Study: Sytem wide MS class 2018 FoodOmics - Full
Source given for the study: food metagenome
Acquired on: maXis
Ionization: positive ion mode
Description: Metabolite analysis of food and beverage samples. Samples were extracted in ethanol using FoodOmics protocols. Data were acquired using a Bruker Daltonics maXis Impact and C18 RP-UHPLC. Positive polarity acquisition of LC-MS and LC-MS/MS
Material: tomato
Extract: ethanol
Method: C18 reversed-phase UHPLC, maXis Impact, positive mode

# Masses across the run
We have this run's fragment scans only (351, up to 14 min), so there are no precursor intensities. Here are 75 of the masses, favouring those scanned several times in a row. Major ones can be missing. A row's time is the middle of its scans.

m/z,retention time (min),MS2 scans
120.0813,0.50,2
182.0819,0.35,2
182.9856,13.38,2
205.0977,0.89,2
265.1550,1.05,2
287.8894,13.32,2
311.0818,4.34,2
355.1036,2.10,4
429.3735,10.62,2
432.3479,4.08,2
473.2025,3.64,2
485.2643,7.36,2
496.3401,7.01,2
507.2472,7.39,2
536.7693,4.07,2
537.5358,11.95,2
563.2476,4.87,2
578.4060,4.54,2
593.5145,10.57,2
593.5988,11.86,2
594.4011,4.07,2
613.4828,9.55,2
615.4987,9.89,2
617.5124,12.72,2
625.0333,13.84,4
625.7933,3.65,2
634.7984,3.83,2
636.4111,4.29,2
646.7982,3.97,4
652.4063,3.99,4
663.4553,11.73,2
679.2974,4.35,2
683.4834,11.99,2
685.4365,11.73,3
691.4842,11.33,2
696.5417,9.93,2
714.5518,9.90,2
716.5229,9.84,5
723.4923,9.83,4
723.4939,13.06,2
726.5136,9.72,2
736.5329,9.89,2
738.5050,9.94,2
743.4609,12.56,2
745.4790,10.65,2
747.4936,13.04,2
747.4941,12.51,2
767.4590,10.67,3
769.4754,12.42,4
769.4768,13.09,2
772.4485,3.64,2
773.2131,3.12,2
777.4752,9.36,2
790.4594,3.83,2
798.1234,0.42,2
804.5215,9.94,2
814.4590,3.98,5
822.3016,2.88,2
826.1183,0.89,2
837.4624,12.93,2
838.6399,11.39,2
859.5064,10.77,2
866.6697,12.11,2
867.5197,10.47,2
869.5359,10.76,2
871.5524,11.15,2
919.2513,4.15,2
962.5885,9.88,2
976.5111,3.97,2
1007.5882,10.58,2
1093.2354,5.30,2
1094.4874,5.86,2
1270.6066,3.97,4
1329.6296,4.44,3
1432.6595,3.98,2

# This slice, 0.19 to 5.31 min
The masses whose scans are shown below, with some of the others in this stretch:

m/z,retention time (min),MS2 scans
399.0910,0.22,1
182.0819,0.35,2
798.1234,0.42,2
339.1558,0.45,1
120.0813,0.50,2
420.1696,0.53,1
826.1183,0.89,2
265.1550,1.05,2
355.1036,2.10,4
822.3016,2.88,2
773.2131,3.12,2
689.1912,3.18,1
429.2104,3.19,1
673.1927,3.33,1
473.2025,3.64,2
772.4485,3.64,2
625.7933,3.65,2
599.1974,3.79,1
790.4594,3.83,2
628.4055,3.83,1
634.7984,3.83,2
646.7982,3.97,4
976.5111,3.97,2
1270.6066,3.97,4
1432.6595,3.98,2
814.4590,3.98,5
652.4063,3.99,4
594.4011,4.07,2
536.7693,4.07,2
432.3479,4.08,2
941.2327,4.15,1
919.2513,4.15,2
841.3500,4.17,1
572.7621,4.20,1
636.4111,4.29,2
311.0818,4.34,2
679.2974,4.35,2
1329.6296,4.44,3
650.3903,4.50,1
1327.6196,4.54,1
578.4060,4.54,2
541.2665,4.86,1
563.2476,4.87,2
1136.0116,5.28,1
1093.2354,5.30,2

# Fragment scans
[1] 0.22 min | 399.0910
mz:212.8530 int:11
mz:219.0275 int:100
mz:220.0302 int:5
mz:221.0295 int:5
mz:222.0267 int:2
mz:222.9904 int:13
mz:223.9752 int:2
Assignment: Mass differences fit C6H12O6 to 219.0275. Ranked ion formulas (unconfirmed): C11H20N4O10P+ 0.10.

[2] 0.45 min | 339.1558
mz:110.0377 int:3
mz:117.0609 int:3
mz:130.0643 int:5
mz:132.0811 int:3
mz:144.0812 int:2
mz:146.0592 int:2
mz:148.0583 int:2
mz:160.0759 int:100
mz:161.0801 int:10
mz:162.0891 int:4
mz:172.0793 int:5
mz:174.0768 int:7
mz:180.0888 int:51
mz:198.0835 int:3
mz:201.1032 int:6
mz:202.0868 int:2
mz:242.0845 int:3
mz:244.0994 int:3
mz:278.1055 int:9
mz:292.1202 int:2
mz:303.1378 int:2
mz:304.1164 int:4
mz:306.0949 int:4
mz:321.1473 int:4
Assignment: Ion C16H23N2O6+, likely [M+H]+ of C16H22N2O6; structure open. A better scan would help confirm this. (p = 0.89).
Peaks:
- 160.0759 = C10H10NO+
- 174.0768 = C7H12NO4+
- 201.1032 = C12H13N2O+
Possible structures for C16H22N2O6 [M+H]+ (probability):
- Oc1ccc2[nH]cc(CCNCC3(O)OCC(O)C(O)C3O)c2c1 (9%)
- OCC1OC(O)C(NCCc2c[nH]c3ccc(O)cc23)C(O)C1O (in silico) (3%)
- OCC1OC(NCCc2c[nH]c3ccc(O)cc23)C(O)C(O)C1O (in silico) (3%)
- none of these (85%)

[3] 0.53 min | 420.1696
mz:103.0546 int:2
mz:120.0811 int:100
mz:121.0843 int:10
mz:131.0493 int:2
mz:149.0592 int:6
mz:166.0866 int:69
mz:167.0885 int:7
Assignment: By mass alone: 120.0811 C8H10N+. Commonly read as 120.0811 (phenylalanine immonium), though other structures fit.

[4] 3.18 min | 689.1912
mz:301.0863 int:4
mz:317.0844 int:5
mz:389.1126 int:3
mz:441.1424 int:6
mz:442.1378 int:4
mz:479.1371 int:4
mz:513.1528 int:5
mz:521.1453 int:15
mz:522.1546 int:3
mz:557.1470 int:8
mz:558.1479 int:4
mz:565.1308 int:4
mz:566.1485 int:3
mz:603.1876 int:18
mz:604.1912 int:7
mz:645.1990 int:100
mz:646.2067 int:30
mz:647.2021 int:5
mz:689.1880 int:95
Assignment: Ion C27H38NaO19+, likely [M+Na]+ of C27H38O19; structure open. (p = 0.80). Class: Organooxygen compounds.
Peaks:
- 317.0844 = C11H18NaO9+
- 441.1424 = C20H25O11+
- 557.1470 = C22H30NaO15+
- 645.1990 = C26H38NaO17+ (loss of CO2)
- 689.1880 = C27H38NaO19+ (precursor)

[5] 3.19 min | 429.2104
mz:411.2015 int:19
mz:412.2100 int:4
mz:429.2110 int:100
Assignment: Ion C19H34NaO9+, likely [M+Na]+ of C19H34O9; structure open. A better scan would help confirm this. (p = 0.76).
Peaks:
- 411.2015 = C19H32NaO8+ (loss of H2O)
- 429.2110 = C19H34NaO9+ (precursor)

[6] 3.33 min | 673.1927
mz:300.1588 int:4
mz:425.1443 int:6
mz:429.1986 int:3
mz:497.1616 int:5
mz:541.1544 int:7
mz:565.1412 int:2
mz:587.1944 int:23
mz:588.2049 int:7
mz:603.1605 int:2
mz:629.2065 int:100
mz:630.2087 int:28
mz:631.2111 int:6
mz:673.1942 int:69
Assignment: Mass differences fit CO2 to 629.2065, C3H2O3 to 587.1944.

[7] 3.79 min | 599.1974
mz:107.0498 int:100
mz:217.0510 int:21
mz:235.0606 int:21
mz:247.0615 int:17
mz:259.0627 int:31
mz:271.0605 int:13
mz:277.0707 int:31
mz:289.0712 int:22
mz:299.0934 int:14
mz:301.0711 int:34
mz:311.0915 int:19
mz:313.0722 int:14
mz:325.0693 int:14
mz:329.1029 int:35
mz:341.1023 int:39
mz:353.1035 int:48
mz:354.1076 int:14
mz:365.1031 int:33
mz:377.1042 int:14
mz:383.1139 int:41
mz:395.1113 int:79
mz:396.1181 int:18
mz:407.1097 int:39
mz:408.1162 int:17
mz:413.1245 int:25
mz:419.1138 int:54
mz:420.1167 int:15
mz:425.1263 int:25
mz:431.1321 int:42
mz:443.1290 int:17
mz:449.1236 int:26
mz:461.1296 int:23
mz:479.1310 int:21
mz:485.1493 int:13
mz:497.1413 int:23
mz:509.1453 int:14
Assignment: [M+H]+ of C27H34O15, probably Phloretin + C-Hex, C-Hex, O=C(CCc1ccc(O)cc1)c1c(O)c(C2OC(CO)C(O)C(O)C2O)c(O)c(C2OC(CO)C(O)C(O)C2O)c1O. (p = 0.76). Class: Linear 1,3-diarylpropanoids.
Peaks:
- 107.0498 = C7H7O+ hydroxybenzyl
- 217.0510 = C12H9O4+
- 235.0606 = C12H11O5+
- 247.0615 = C13H11O5+
- 259.0627 = C14H11O5+
- 271.0605 = C15H11O5+
- 277.0707 = C14H13O6+
- 289.0712 = C15H13O6+
- 299.0934 = C17H15O5+
- 301.0711 = C16H13O6+
- 311.0915 = C18H15O5+
- 313.0722 = C17H13O6+
- 329.1029 = C18H17O6+
- 341.1023 = C19H17O6+
- 419.1138 = C24H19O7+
- 449.1236 = C25H21O8+
- 461.1296 = C19H25O13+
- 485.1493 = C18H29O15+
- 509.1453 = C27H25O10+
Possible structures for C27H34O15 [M+H]+ (probability):
- Phloretin + C-Hex, C-Hex, O=C(CCc1ccc(O)cc1)c1c(O)c(C2OC(CO)C(O)C(O)C2O)c(O)c(C2OC(CO)C(O)C(O)C2O)c1O (76%)
- O=C(CCc1cc(C2OC(CO)C(O)C(O)C2O)c(O)c(C2OC(CO)C(O)C(O)C2O)c1)c1c(O)cc(O)cc1O (4%)
- none of these (20%)

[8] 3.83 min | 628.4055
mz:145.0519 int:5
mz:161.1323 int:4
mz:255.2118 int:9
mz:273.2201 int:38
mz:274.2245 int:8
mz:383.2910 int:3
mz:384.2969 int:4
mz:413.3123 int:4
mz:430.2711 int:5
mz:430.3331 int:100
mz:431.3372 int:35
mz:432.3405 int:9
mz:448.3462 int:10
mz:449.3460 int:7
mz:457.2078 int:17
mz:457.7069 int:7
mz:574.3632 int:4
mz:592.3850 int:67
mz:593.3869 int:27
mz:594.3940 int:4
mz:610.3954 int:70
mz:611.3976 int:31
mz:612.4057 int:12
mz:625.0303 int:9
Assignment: Mass differences fit H2O to 610.3954, 2 H2O to 592.3850.

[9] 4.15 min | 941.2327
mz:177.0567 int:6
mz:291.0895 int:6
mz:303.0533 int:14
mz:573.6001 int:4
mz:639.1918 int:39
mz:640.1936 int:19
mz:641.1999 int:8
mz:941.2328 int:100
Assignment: Ion C42H46NaO23+, likely [M+Na]+ of C42H46O23; structure open. (p = 0.89).
Possible structures for C42H46O23 [M+Na]+ (probability):
- COc1cc(C=CC(=O)OCC2(O)COC(OC3C(Oc4c(-c5ccc(O)c(O)c5)oc5cc(O)cc(O)c5c4=O)OC(COC4OC(C)C(O)C(O)C4O)C(O)C3O)C2O)ccc1O (7%)
- CC1OC(OCC2OC(Oc3c(-c4ccc(O)c(O)c4)oc4cc(O)cc(O)c4c3=O)C(OC3OC(COC(=O)C=Cc4ccc(O)cc4)C(O)C(O)C3O)C(O)C2O)C(O)C(O)C1O (3%)
- none of these (90%)

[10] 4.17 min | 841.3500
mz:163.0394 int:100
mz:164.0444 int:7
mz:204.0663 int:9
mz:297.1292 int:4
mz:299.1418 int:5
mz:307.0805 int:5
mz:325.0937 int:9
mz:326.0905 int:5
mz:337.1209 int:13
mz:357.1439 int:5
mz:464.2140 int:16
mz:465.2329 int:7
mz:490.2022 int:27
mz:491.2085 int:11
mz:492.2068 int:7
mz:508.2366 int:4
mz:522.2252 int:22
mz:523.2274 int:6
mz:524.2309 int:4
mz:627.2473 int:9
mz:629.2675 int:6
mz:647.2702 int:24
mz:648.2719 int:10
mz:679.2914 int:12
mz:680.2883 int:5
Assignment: Tentative composition C41H53N4O15+. A better scan would help confirm this. (p = 0.69).
Peaks:
- 163.0394 = C9H7O3+
- 204.0663 = C11H10NO3+
- 299.1418 = C17H19N2O3+
- 464.2140 = C20H34NO11+
- 522.2252 = C28H32N3O7+
- 627.2473 = C33H39O12+
Possible structures for C41H52N4O15 [M+H]+ (probability):
- COC(=O)C1C(=O)c2c([nH]c(Cc3[nH]c(C=O)c(C)c3CCOC3OC(CO)C(O)C(O)C3O)c2C)C1c1[nH]c(CC2NC(=O)C(C(O)CO)=C2C)c(C)c1CCC(=O)O (17%)
- none of these (83%)

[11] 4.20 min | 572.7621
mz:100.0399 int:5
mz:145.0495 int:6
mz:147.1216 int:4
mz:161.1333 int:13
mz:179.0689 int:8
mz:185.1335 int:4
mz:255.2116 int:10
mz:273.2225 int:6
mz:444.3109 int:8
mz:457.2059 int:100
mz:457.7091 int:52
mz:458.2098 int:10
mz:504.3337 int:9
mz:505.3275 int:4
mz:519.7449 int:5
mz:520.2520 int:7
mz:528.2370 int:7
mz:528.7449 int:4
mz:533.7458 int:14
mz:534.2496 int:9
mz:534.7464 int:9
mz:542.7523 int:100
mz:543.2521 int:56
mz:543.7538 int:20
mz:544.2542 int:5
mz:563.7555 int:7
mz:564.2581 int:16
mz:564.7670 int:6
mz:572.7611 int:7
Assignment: Mass differences fit CH2O to 542.7523. By mass alone: 161.1333 C12H17+.

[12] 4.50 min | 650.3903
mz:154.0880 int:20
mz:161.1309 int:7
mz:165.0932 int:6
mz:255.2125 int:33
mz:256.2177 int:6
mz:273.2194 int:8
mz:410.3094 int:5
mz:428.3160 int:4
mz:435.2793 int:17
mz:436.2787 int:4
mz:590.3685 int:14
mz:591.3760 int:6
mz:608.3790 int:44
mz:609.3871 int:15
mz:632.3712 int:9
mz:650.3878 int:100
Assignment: Tentative composition C35H56NO10+. (p = 0.74).
Peaks:
- 255.2125 = C19H27+
- 410.3094 = C27H40NO2+
- 428.3160 = C27H42NO3+
- 590.3685 = C33H52NO8+ (loss of C2H4O2)
- 591.3760 = C33H53NO8+•
- 608.3790 = C33H54NO9+ (loss of C2H2O)
- 609.3871 = C33H55NO9+•
- 650.3878 = C35H56NO10+ (precursor)

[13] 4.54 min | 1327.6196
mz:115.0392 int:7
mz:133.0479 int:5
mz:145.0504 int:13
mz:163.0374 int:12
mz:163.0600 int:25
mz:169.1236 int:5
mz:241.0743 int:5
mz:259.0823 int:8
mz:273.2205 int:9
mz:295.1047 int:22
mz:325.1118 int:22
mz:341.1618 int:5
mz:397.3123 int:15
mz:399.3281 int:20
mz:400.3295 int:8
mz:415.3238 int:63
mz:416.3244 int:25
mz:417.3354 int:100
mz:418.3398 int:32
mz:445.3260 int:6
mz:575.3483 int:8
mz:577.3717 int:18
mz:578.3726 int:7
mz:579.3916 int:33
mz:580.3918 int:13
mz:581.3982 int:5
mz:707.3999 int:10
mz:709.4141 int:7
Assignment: By mass alone: 169.1236 C10H17O2+, 115.0392 C5H7O3+.

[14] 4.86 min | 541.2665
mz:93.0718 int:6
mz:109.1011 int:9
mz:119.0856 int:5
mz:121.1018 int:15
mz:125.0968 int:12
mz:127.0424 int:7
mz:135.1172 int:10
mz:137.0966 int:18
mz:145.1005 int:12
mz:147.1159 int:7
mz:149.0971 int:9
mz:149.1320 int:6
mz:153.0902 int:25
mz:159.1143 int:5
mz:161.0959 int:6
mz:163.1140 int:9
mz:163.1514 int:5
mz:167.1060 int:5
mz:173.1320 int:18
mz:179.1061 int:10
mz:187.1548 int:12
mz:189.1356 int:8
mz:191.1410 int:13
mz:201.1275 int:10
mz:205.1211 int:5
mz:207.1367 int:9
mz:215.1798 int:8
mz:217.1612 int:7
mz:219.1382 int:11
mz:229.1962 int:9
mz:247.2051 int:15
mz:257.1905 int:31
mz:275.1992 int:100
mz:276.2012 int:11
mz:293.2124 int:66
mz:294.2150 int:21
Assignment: Composition C27H41O11+; not identified further. (p = 0.98).
Peaks:
- 109.1011 = C8H13+
- 119.0856 = C9H11+
- 121.1018 = C9H13+
- 125.0968 = C8H13O+
- 135.1172 = C10H15+
- 137.0966 = C9H13O+
- 149.0971 = C10H13O+
- 161.0959 = C11H13O+
- 173.1320 = C13H17+
- 201.1275 = C14H17O+
- 215.1798 = C16H23+
- 219.1382 = C14H19O2+
- 229.1962 = C17H25+
- 247.2051 = C17H27O+
- 257.1905 = C18H25O+
- 293.2124 = C18H29O3+

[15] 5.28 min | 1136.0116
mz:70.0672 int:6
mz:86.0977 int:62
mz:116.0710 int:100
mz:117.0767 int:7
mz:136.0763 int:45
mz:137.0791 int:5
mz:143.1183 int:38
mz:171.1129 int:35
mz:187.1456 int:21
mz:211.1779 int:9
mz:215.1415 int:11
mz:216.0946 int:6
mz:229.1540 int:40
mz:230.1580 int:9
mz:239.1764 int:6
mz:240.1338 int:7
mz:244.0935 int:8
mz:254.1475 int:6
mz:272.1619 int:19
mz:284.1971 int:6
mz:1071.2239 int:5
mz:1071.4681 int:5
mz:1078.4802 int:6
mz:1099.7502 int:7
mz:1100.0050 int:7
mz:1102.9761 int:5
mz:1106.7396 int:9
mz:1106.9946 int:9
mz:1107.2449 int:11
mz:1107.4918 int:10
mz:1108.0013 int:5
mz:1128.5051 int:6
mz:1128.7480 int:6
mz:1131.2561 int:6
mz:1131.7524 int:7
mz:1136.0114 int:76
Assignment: By mass alone: 116.0710 C5H10NO2+, 86.0977 C5H12N+. Commonly read as 86.0977 (leucine or isoleucine immonium), though other structures fit.

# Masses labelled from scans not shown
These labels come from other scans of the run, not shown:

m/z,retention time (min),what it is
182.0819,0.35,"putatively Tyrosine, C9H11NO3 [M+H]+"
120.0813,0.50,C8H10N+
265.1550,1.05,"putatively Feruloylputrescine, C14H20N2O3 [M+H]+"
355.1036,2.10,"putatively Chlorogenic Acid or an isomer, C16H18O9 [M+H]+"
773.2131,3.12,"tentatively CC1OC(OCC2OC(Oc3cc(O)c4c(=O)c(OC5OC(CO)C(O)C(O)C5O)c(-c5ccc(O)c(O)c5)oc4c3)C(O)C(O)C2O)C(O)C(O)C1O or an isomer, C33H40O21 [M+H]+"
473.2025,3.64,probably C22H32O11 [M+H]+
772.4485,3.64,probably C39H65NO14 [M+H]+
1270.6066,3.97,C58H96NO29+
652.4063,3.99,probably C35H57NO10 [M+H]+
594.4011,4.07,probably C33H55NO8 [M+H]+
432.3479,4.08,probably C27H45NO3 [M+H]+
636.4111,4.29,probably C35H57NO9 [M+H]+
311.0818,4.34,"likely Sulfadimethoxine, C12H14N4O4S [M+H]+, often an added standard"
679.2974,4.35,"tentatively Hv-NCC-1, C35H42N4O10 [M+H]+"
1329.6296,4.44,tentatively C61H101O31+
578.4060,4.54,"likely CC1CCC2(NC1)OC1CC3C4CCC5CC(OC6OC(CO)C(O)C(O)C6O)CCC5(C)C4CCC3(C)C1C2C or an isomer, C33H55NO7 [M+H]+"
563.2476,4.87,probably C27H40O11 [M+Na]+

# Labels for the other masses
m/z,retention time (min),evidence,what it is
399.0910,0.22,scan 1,no label
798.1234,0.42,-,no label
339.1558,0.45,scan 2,probably C16H22N2O6 [M+H]+
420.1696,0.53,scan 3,no label
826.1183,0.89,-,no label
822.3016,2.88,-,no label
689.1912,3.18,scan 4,probably C27H38O19 [M+Na]+
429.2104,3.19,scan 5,probably C19H34O9 [M+Na]+
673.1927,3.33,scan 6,no label
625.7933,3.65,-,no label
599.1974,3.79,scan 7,"likely Phloretin + C-Hex, C-Hex, C27H34O15 [M+H]+"
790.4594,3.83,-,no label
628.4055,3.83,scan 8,no label
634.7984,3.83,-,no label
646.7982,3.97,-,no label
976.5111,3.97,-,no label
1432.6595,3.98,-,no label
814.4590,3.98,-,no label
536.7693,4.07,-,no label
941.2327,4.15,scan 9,probably C42H46O23 [M+Na]+
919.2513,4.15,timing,probably [M+H]+ of the molecule that gives 941.2327 (C42H46O23)
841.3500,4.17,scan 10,tentatively C41H53N4O15+
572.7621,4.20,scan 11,no label
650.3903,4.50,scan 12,tentatively C35H56NO10+
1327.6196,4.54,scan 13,no label
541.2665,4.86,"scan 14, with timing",probably [M+H]+ of the molecule that gives 563.2476 (C27H40O11)
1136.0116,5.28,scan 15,no label
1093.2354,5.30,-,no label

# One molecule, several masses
- At 4.15 min, 2 masses probably come from one molecule, C42H46O23: 941.2327 [M+Na]+ and 919.2513 [M+H]+.
- At 4.87 min, 2 masses probably come from one molecule, C27H40O11: 563.2476 [M+Na]+ and 541.2665 [M+H]+.